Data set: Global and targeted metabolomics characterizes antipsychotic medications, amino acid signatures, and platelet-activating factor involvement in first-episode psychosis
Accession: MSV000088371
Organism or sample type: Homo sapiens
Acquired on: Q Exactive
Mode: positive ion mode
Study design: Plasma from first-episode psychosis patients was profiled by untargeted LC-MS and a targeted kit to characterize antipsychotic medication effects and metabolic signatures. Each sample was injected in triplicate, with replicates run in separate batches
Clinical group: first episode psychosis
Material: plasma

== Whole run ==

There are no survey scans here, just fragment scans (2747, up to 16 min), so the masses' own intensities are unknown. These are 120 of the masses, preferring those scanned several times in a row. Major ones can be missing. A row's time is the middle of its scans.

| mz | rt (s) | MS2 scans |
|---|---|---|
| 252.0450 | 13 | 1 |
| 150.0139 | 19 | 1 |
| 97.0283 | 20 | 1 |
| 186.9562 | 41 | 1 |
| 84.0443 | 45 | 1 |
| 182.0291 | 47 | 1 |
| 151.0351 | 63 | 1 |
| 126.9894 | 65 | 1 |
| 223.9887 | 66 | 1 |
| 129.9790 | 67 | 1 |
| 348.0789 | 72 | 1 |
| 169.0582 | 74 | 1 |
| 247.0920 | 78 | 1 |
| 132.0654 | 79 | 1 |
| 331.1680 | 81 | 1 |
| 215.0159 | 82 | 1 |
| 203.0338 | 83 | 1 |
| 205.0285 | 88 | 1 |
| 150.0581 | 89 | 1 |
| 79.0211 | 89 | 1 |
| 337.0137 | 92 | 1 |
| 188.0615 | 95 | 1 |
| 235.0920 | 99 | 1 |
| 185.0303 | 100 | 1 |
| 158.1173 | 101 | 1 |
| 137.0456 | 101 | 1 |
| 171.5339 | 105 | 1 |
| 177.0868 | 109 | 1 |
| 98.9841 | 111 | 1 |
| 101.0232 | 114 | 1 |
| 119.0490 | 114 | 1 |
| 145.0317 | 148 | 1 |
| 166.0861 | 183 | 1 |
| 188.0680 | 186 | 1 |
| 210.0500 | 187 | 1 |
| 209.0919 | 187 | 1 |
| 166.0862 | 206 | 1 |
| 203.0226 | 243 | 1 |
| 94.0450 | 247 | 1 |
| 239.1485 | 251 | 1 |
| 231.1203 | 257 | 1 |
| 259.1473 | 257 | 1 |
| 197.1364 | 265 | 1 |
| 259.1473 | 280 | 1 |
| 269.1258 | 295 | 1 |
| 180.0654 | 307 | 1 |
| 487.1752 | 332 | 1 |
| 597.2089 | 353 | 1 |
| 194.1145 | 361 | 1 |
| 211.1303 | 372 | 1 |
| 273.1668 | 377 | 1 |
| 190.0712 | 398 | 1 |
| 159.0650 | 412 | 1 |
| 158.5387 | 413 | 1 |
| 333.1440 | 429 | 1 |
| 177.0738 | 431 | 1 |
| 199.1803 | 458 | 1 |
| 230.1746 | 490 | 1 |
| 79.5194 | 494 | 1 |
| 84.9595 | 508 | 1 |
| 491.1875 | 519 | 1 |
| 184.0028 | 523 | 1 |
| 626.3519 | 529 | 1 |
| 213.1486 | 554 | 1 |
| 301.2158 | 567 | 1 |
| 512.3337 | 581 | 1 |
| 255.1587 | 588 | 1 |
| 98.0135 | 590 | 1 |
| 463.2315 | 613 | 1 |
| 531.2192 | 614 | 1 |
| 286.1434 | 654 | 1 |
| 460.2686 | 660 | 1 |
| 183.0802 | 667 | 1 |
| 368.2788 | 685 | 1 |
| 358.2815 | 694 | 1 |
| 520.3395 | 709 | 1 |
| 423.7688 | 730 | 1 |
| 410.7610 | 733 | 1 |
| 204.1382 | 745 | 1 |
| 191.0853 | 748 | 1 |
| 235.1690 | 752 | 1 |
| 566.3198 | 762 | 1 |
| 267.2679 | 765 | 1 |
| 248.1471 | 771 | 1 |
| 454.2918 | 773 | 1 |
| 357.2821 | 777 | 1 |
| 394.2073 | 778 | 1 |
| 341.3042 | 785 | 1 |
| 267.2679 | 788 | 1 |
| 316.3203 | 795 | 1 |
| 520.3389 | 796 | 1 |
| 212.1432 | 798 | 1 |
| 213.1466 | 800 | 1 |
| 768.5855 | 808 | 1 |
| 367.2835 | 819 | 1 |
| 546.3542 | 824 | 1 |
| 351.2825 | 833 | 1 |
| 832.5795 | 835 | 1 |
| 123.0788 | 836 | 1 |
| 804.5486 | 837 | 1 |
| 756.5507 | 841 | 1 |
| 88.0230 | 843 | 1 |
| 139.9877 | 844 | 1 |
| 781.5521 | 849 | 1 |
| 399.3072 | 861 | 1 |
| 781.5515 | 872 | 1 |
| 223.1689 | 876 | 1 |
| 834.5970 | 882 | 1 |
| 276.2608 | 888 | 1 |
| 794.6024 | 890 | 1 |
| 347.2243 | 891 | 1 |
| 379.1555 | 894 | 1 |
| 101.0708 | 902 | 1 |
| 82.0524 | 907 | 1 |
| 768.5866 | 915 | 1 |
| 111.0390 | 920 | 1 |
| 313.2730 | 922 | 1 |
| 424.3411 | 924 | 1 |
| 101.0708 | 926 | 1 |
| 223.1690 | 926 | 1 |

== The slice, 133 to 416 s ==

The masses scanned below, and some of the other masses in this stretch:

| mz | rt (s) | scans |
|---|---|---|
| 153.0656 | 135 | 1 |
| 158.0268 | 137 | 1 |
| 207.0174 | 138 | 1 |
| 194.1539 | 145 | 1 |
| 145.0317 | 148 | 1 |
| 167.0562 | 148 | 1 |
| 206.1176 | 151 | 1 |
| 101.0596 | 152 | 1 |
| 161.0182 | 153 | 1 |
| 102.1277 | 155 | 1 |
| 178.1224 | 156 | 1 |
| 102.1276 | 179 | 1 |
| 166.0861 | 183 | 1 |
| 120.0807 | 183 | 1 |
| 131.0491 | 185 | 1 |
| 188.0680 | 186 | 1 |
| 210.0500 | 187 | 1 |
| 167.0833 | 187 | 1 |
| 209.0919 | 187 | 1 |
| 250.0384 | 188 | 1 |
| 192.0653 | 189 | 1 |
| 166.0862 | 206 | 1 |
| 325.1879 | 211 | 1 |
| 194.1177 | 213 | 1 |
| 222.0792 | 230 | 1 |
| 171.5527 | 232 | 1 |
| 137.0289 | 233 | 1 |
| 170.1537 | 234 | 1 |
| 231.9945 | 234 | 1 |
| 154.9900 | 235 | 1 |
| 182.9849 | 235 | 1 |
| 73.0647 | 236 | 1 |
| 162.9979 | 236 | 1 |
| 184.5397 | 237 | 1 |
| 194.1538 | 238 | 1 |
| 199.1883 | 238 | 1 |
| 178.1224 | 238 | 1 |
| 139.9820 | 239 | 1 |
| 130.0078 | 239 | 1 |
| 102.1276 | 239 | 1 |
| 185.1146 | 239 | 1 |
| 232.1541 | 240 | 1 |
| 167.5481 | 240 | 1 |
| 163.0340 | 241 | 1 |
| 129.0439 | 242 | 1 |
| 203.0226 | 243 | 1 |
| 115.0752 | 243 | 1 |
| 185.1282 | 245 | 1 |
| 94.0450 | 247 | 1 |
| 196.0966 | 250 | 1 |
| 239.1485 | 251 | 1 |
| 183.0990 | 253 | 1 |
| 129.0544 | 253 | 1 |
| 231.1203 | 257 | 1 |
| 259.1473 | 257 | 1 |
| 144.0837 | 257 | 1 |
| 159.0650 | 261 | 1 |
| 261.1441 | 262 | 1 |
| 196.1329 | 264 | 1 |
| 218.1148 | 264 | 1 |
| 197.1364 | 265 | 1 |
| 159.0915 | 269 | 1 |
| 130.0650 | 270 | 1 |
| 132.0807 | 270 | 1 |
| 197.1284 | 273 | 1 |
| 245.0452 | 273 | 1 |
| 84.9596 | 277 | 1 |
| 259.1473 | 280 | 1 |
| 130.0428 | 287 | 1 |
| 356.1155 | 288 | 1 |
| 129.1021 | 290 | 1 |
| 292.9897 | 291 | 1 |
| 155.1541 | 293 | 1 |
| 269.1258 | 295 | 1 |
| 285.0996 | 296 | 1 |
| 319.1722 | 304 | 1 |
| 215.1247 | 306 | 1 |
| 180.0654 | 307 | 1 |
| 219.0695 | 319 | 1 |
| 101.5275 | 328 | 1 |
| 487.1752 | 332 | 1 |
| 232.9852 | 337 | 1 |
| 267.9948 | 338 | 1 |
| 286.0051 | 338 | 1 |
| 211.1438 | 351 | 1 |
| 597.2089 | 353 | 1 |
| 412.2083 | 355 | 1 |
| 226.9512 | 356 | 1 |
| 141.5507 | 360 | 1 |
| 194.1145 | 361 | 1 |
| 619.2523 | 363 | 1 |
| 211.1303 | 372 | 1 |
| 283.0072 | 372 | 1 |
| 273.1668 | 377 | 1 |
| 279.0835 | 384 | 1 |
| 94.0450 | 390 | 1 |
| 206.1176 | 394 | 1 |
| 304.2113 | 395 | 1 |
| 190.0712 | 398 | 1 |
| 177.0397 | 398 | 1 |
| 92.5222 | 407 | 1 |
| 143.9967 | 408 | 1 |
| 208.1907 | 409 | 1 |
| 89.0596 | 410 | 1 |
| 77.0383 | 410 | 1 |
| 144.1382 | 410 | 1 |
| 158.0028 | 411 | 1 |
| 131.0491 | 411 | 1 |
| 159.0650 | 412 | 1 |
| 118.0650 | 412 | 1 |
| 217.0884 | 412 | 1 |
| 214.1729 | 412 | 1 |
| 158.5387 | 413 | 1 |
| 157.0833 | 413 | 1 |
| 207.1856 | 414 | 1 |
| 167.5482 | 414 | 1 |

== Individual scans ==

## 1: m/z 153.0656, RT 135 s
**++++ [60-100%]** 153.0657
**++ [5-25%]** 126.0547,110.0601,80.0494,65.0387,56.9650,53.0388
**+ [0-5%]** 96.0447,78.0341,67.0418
N1-Methyl-2-pyridone-5-carboxamide, Cn1cc(C(N)=O)ccc1=O; C7H8N2O2, [M+H]+. No standard was run. (p = 0.90). Likely class: Pyridines and derivatives.
Structure candidates for C7H8N2O2 [M+H]+, most likely first: N1-Methyl-2-pyridone-5-carboxamide, Cn1cc(C(N)=O)ccc1=O 0.90 | something else 0.10
Fragment ions: 53.0388: C4H5+ | 65.0387: C5H5+ | 78.0341: C5H4N+ | 80.0494: C5H6N+ | 96.0447: C5H6NO+ | 110.0601: C6H8NO+ | 126.0547: C6H8NO2+ | 153.0657: C7H9N2O2+ (precursor)

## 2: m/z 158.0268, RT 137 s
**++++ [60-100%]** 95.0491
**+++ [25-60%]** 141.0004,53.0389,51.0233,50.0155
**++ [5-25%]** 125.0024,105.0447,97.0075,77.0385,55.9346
C6H7NO2S, [M+H]+: Benzenesulfonamide or an isomer (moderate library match). c1ccccc1S(=N)(=O)O.
Fragment ions: 50.0155: C4H2+• | 51.0233: C4H3+ | 53.0389: C4H5+ | 77.0385: C6H5+ | 95.0491: C6H7O+

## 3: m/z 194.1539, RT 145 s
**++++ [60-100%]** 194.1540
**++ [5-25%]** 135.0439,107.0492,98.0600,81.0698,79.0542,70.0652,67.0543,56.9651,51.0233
Best ion formula, uncertain: C12H20NO+. (p = 0.88).
Fragment ions: 51.0233: C4H3+ | 67.0543: C5H7+ | 70.0652: C4H8N+ | 79.0542: C6H7+ | 81.0698: C6H9+ | 98.0600: C5H8NO+ | 107.0492: C7H7O+ | 194.1540: C12H20NO+ (precursor)

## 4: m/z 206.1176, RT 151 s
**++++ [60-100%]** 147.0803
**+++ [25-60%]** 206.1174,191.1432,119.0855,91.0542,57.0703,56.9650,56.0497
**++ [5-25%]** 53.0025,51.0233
Ion formula C12H16NO2+; adduct and structure open. (p = 0.98).
Fragment ions: 51.0233: C4H3+ | 53.0025: C3HO+ | 56.0497: C3H6N+ | 57.0703: C4H9+ | 91.0542: C7H7+ | 119.0855: C9H11+ | 147.0803: C10H11O+ | 206.1174: C12H16NO2+ (precursor)

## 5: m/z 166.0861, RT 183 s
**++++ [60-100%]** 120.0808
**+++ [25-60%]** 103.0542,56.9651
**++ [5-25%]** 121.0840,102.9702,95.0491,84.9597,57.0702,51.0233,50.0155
Phenylalanine, NC(Cc1ccccc1)C(=O)O; C9H11NO2, [M+H]+. No standard was run. (p = 0.92).
Structure candidates for C9H11NO2 [M+H]+, most likely first: Phenylalanine, NC(Cc1ccccc1)C(=O)O 0.92 | something else 0.08
Fragment ions: 50.0155: C4H2+• | 51.0233: C4H3+ | 57.0702: C4H9+ | 95.0491: C6H7O+ | 103.0542: C8H7+ | 120.0808: C8H10N+ phenylalanine immonium

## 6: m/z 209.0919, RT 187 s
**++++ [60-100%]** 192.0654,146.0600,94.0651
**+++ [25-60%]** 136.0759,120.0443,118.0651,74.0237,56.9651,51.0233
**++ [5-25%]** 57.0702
Tentative: Kynurenine (C10H12N2O3, [M+H]+), Nc1ccccc1C(=O)CC(N)C(=O)O, or a close isomer.
Fragment ions: 51.0233: C4H3+ | 74.0237: C2H4NO2+ | 94.0651: C6H8N+ | 118.0651: C8H8N+ | 120.0443: C7H6NO+ | 136.0759: C8H10NO+ | 146.0600: C9H8NO+ | 192.0654: C10H10NO3+

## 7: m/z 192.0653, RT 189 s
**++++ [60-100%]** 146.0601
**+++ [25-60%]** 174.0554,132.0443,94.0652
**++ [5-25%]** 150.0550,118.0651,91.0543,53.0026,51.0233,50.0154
Elutes with scan 6, and together they fit one molecule, C10H12N2O3, as [M+H]+ there and [M+H-NH3]+ here. So this ion is probably C10H10NO3+.
Fragment ions: 50.0154: C4H2+• | 51.0233: C4H3+ | 53.0026: C3HO+ | 91.0543: C7H7+ | 94.0652: C6H8N+ | 118.0651: C8H8N+ | 132.0443: C8H6NO+ | 146.0601: C9H8NO+ | 150.0550: C8H8NO2+ | 174.0554: C10H8NO2+

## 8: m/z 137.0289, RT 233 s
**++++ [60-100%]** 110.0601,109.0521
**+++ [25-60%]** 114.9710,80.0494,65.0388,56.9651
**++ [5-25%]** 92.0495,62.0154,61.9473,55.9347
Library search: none. No formula scored well. Fragments with one fitting formula: 92.0495 C6H6N+, 65.0388 C5H5+.

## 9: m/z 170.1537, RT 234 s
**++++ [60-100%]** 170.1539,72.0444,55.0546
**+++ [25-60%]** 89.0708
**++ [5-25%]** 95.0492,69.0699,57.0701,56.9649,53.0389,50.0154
Likely formula C10H19NO ([M+H]+, ion C10H20NO+). (p = 0.80).
Fragment ions: 50.0154: C4H2+• | 53.0389: C4H5+ | 55.0546: C4H7+ | 57.0701: C4H9+ | 69.0699: C5H9+ | 72.0444: C3H6NO+ | 170.1539: C10H20NO+ (precursor)

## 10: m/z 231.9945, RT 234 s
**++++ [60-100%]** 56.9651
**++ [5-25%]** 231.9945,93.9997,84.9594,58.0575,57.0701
Likely inorganic or metal-containing ion. This scan alone may not settle the call. (p = 0.78)

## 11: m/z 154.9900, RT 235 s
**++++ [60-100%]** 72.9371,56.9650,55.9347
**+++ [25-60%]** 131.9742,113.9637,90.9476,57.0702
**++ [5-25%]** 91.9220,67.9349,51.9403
Likely inorganic or metal-containing ion. (p = 0.80)

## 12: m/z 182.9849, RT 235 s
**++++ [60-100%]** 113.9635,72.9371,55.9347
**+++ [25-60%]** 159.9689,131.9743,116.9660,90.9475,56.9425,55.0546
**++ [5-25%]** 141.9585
Likely inorganic or metal-containing ion. (p = 0.80)

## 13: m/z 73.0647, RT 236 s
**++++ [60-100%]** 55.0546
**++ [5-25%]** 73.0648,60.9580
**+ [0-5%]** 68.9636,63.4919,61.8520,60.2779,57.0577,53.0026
Likely formula C4H8O ([M+H]+, ion C4H9O+). (p = 0.95).
Structure candidates for C4H8O [M+H]+, most likely first: Tetrahydrofuran, C1CCOC1 0.34 | Butanone, CCC(C)=O 0.08 | 2-methylpropanal, CC(C)C=O 0.06 | Cyclobutanol, OC1CCC1 0.03 | something else 0.49
Fragment ions: 55.0546: C4H7+ | 73.0648: C4H9O+ (precursor)

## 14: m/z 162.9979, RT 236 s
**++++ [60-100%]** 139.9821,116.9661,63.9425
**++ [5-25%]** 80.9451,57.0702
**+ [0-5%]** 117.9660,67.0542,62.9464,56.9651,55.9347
Likely inorganic or metal-containing ion. (p = 0.80)

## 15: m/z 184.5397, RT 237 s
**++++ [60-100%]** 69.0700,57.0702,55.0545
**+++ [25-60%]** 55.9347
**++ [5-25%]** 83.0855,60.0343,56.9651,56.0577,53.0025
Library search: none. No formula scored well.

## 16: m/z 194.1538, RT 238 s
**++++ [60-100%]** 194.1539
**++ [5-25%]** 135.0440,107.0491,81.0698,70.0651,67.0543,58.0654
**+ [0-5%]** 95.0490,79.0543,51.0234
Likely formula C12H19NO ([M+H]+, ion C12H20NO+). (p = 0.73).
Structure candidates for C12H19NO [M+H]+, most likely first: 1-azatricyclo[7.3.1.05,13]tridecan-2-one, O=C1CCC2CCCC3CCCN1C32 0.16 | something else 0.84
Fragment ions: 51.0234: C4H3+ | 58.0654: C3H8N+ | 67.0543: C5H7+ | 70.0651: C4H8N+ | 79.0543: C6H7+ | 81.0698: C6H9+ | 95.0490: C6H7O+ | 107.0491: C7H7O+ | 194.1539: C12H20NO+ (precursor)

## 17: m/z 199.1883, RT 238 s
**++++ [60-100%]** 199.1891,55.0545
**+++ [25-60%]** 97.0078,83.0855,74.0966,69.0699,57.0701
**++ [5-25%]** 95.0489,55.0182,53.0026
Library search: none. No formula scored well. Fragments with one fitting formula: 74.0966 C4H12N+.

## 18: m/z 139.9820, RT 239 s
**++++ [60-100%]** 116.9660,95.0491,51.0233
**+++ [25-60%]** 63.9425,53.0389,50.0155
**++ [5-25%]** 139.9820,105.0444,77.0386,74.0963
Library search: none. No formula scored well.

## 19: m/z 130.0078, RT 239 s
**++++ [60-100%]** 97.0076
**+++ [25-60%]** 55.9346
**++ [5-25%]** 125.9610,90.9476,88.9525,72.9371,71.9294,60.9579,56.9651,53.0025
Likely inorganic or metal-containing ion. (p = 0.80)

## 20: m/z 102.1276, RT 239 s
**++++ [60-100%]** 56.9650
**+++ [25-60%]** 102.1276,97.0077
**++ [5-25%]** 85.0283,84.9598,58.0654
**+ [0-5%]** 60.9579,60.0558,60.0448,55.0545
Best ion formula, uncertain: C6H16N+. Some main peaks are unassigned, so the spectrum may be mixed.

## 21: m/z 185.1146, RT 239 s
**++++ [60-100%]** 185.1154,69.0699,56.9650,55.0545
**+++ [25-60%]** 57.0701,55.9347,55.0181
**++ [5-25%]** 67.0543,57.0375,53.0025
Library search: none. No formula scored well. Fragments with one fitting formula: 57.0701 C4H9+.

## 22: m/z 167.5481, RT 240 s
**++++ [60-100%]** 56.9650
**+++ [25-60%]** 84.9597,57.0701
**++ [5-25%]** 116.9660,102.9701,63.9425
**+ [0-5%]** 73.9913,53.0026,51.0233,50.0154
Likely inorganic or metal-containing ion. (p = 0.80)

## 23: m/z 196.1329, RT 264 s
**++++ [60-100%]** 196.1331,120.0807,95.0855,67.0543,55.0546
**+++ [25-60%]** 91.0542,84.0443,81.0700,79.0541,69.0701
Ion formula C11H18NO2+; adduct and structure open. (p = 0.99).
Fragment ions: 55.0546: C4H7+ | 67.0543: C5H7+ | 69.0701: C5H9+ | 79.0541: C6H7+ | 81.0700: C6H9+ | 84.0443: C4H6NO+ | 91.0542: C7H7+ | 95.0855: C7H11+ | 120.0807: C8H10N+ | 196.1331: C11H18NO2+ (precursor)

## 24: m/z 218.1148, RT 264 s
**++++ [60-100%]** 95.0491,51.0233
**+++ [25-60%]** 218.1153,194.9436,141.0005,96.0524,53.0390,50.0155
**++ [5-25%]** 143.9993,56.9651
Ion formula C11H17NNaO2+; adduct and structure open. Another ion of the same compound would help confirm this. (p = 0.97).
Fragment ions: 50.0155: C4H2+• | 51.0233: C4H3+ | 53.0390: C4H5+ | 95.0491: C6H7O+ | 218.1153: C11H17NNaO2+ (precursor)

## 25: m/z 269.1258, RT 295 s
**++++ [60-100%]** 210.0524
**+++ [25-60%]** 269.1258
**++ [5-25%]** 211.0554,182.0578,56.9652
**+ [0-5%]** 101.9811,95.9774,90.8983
Likely Hypaphorine, C[N+](C)(C)C(Cc1c[nH]c2ccccc12)C(=O)O (C14H18N2O2, [M+Na]+). (p = 0.80).
Structure candidates, most likely first: Hypaphorine, C[N+](C)(C)C(Cc1c[nH]c2ccccc12)C(=O)O as [M+Na]+ 0.80 | 3-(1H-indol-3-yl)-2-(propylamino)propanoic acid, CCCNC(Cc1c[nH]c2ccccc12)C(=O)O as [M+Na]+ 0.07 | something else 0.13
Fragment ions: 182.0578: C10H9NNaO+ | 210.0524: C11H9NNaO2+ | 269.1258: C14H18N2NaO2+ (precursor)

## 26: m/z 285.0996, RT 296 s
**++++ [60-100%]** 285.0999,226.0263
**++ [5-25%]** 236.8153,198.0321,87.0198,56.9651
Elutes with scan 25, and together they fit one molecule, C14H18N2O2, as [M+Na]+ there and [M+K]+ here. The ion is then C14H18KN2O2+.
Fragment ions: 87.0198: C2H3N2O2+ | 198.0321: C10H9KNO+ | 226.0263: C11H9KNO2+ | 285.0999: C14H18KN2O2+ (precursor)

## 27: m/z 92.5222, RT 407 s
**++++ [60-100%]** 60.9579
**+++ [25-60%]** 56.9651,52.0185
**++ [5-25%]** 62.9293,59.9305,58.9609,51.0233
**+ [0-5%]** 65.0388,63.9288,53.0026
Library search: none. No formula scored well.

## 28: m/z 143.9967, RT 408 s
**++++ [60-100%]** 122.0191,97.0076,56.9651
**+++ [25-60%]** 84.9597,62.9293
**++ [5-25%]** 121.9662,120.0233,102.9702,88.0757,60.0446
Likely inorganic or metal-containing ion. This scan alone may not settle the call. (p = 0.78)

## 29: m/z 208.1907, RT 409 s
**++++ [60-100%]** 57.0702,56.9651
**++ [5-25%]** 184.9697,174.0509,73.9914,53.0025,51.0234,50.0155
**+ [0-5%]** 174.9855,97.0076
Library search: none. No formula scored well.

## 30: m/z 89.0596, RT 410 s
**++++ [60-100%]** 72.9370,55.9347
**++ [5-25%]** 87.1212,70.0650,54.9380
Likely formula C4H8O2 ([M+H]+, ion C4H9O2+). Some main peaks are unassigned, so the spectrum may be mixed.

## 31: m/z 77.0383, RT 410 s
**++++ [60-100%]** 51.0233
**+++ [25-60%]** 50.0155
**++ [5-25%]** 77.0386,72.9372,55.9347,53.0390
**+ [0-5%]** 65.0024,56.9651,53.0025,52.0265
Best ion formula, uncertain: C6H5+. (p = 0.67).
Structure candidates for C6H6O [M+H-H2O]+, most likely first: Phenol, Oc1ccccc1 0.40 | something else 0.60
Fragment ions: 50.0155: C4H2+• | 51.0233: C4H3+ | 77.0386: C6H5+ (precursor)

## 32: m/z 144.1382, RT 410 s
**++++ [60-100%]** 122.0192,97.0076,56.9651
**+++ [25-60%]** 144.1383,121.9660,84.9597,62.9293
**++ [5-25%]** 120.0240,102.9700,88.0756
Ion formula C8H18NO+; adduct and structure open. This scan alone may not settle the call. Some main peaks are unassigned, so the spectrum may be mixed.

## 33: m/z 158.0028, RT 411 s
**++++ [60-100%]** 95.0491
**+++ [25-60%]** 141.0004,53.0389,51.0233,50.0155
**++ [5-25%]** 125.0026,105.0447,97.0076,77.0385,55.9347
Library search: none. No formula scored well.

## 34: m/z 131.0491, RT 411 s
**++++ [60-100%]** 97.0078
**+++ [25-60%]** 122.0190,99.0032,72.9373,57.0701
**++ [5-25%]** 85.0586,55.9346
Best ion formula, uncertain: C9H7O+.

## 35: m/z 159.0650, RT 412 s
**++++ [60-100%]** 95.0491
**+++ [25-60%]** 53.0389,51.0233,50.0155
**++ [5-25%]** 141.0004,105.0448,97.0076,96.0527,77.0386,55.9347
Likely formula C7H10O4 ([M+H]+, ion C7H11O4+). (p = 0.90).
Fragment ions: 50.0155: C4H2+• | 51.0233: C4H3+ | 53.0389: C4H5+ | 77.0386: C6H5+ | 95.0491: C6H7O+

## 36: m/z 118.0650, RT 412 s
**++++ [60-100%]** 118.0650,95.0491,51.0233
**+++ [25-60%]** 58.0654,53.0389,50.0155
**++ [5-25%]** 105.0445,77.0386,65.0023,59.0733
Ion formula C8H8N+; adduct and structure open. (p = 0.99).
Fragment ions: 50.0155: C4H2+• | 51.0233: C4H3+ | 53.0389: C4H5+ | 77.0386: C6H5+ | 118.0650: C8H8N+ (precursor)

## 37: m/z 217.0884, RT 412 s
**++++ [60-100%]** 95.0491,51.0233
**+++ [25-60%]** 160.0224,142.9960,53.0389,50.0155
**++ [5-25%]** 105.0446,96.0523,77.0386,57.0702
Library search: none. Formula candidates: C10H17O3S+ 0.13. Fragments with one fitting formula: 95.0491 C6H7O+, 57.0702 C4H9+, 53.0389 C4H5+, 51.0233 C4H3+.

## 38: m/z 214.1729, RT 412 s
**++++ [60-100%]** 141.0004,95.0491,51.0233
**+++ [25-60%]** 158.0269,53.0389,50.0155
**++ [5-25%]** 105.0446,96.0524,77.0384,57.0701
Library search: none. No formula scored well.

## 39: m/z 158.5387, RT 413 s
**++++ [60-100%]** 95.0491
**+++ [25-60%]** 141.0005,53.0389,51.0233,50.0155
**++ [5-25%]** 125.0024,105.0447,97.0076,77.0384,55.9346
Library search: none. No formula scored well.

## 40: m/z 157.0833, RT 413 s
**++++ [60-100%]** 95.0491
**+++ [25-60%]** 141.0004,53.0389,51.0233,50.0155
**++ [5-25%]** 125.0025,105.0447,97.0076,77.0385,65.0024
Best ion formula, uncertain: C6H14NaO3+. The call may need more than this one scan.

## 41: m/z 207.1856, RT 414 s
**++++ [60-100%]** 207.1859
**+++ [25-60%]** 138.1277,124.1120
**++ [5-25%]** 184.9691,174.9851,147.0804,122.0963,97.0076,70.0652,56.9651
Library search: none. Formula candidates: C13H23N2+ 0.23. Fragments with one fitting formula: 138.1277 C9H16N+, 124.1120 C8H14N+, 122.0963 C8H12N+, 70.0652 C4H8N+. Possible markers: 70.0652 (proline immonium).

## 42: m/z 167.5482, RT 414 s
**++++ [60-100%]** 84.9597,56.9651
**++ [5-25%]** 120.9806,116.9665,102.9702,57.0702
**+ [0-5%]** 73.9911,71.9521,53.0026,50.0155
Likely inorganic or metal-containing ion. (p = 0.80)

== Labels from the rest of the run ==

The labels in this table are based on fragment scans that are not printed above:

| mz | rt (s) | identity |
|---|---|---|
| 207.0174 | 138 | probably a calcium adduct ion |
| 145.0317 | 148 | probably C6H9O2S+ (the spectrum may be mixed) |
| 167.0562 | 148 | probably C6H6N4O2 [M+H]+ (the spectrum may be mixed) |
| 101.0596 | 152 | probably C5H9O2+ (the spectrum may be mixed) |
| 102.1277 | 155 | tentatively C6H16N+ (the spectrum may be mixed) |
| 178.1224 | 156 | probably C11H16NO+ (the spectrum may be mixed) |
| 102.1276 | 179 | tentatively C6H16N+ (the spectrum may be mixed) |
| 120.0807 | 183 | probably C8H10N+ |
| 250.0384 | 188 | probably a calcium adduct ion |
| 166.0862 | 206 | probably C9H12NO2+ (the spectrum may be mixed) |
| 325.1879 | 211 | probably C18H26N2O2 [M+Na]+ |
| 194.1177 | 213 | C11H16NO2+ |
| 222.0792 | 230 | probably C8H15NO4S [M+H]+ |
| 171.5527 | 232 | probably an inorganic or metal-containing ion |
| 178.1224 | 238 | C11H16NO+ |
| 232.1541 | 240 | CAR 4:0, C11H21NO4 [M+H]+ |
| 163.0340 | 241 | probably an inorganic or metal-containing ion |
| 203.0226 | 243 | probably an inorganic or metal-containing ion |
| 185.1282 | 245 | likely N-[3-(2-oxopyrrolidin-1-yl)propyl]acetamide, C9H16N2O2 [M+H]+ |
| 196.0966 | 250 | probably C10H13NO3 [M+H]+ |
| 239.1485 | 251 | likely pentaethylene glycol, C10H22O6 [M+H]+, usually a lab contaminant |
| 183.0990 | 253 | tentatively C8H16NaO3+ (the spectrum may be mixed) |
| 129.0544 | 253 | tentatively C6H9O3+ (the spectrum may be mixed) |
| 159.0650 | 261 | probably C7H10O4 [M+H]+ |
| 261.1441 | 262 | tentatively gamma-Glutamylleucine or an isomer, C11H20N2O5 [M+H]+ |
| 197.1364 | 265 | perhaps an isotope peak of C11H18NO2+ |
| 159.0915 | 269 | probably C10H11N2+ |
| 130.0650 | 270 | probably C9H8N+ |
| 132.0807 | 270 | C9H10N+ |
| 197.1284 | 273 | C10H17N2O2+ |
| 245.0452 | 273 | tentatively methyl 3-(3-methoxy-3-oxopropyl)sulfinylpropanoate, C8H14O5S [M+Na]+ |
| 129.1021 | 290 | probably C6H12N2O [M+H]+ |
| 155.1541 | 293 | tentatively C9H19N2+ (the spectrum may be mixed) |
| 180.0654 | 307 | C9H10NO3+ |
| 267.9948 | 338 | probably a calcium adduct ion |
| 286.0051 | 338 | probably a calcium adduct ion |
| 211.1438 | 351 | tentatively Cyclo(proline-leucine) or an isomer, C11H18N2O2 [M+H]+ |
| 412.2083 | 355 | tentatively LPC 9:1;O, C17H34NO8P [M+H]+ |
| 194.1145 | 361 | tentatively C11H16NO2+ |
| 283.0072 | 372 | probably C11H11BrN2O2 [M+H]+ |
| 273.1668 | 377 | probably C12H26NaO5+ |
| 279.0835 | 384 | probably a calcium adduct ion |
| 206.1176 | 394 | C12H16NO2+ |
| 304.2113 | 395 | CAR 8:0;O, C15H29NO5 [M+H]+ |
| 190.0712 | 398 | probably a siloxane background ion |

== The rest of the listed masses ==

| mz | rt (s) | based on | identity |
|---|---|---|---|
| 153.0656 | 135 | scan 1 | N1-Methyl-2-pyridone-5-carboxamide, C7H8N2O2 [M+H]+ |
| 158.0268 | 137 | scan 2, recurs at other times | tentatively Benzenesulfonamide or an isomer, C6H7NO2S [M+H]+ (perhaps background, or a peak's tail) |
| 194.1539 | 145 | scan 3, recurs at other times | tentatively C12H20NO+ (perhaps background, or a peak's tail) |
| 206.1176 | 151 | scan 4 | C12H16NO2+ |
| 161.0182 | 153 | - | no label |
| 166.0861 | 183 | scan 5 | Phenylalanine, C9H11NO2 [M+H]+ |
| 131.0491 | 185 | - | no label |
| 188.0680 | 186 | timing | probably [M+Na]+ of the molecule that gives 166.0861 (Phenylalanine) |
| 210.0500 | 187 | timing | probably [M+2Na-H]+ of the molecule that gives 166.0861 (Phenylalanine) |
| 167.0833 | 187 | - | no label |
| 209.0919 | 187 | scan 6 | tentatively Kynurenine or an isomer, C10H12N2O3 [M+H]+ |
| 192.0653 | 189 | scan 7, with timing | probably [M+H-NH3]+ of the molecule that gives 209.0919 (tentatively Kynurenine or an isomer) |
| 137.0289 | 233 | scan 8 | no label |
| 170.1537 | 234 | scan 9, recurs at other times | probably C10H19NO [M+H]+ (perhaps background, or a peak's tail) |
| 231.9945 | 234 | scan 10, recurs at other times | probably an inorganic or metal-containing ion (perhaps background, or a peak's tail) |
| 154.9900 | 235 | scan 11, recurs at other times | probably an inorganic or metal-containing ion (perhaps background, or a peak's tail) |
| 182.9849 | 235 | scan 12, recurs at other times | probably an inorganic or metal-containing ion (perhaps background, or a peak's tail) |
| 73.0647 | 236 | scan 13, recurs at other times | probably C4H8O [M+H]+ (perhaps background, or a peak's tail) |
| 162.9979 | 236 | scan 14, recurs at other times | probably an inorganic or metal-containing ion (perhaps background, or a peak's tail) |
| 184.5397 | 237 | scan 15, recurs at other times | no label (perhaps background, or a peak's tail) |
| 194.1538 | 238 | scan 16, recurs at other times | probably C12H19NO [M+H]+ (perhaps background, or a peak's tail) |
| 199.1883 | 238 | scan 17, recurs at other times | no label (perhaps background, or a peak's tail) |
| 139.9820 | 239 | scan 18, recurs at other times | no label (perhaps background, or a peak's tail) |
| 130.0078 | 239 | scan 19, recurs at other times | probably an inorganic or metal-containing ion (perhaps background, or a peak's tail) |
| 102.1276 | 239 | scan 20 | tentatively C6H16N+ (the spectrum may be mixed) |
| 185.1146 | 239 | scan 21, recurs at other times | no label (perhaps background, or a peak's tail) |
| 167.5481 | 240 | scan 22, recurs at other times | probably an inorganic or metal-containing ion (perhaps background, or a peak's tail) |
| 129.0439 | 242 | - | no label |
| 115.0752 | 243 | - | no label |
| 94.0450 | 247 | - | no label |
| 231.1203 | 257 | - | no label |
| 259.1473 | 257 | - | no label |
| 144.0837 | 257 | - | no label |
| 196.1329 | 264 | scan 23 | C11H18NO2+ |
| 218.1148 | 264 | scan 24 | probably C11H17NNaO2+ |
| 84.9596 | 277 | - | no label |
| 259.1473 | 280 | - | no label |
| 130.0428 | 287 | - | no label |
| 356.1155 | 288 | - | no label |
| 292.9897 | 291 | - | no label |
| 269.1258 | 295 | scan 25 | likely Hypaphorine, C14H18N2O2 [M+Na]+ |
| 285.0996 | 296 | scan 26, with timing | probably [M+K]+ of the molecule that gives 269.1258 (likely Hypaphorine) |
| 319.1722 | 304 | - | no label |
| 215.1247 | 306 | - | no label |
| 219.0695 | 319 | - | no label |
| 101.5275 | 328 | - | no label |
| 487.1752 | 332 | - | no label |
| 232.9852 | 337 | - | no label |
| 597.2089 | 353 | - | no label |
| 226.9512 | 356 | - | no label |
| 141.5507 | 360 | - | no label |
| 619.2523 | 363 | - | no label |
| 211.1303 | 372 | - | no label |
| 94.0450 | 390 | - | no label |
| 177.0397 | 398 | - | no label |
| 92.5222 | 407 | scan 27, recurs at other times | no label (perhaps background, or a peak's tail) |
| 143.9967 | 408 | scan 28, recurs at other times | probably an inorganic or metal-containing ion (perhaps background, or a peak's tail) |
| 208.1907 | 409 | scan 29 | no label |
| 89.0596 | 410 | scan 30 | probably C4H8O2 [M+H]+ (the spectrum may be mixed) |
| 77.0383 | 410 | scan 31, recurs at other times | tentatively C6H5+ (perhaps background, or a peak's tail) |
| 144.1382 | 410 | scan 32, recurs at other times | probably C8H18NO+ (the spectrum may be mixed) (perhaps background, or a peak's tail) |
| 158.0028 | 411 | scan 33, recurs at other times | no label (perhaps background, or a peak's tail) |
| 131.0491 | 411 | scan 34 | tentatively C9H7O+ |
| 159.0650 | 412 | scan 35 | probably C7H10O4 [M+H]+ |
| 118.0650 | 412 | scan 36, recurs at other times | C8H8N+ (perhaps background, or a peak's tail) |
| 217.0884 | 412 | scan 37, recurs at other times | no label (perhaps background, or a peak's tail) |
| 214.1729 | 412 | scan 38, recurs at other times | no label (perhaps background, or a peak's tail) |
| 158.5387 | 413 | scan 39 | no label |
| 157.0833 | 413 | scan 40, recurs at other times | tentatively C6H14NaO3+ (perhaps background, or a peak's tail) |
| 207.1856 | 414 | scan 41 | no label |
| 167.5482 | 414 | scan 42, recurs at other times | probably an inorganic or metal-containing ion (perhaps background, or a peak's tail) |

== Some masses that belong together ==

- At 183 s, 3 masses probably come from one molecule, Phenylalanine (C9H11NO2): 166.0861 [M+H]+, 188.0680 [M+Na]+ and 210.0500 [M+2Na-H]+.
- At 187 s, 2 masses probably come from one molecule, tentatively Kynurenine or an isomer (C10H12N2O3): 209.0919 [M+H]+ and 192.0653 [M+H-NH3]+.
- At 295 s, 2 masses probably come from one molecule, likely Hypaphorine (C14H18N2O2): 269.1258 [M+Na]+ and 285.0996 [M+K]+.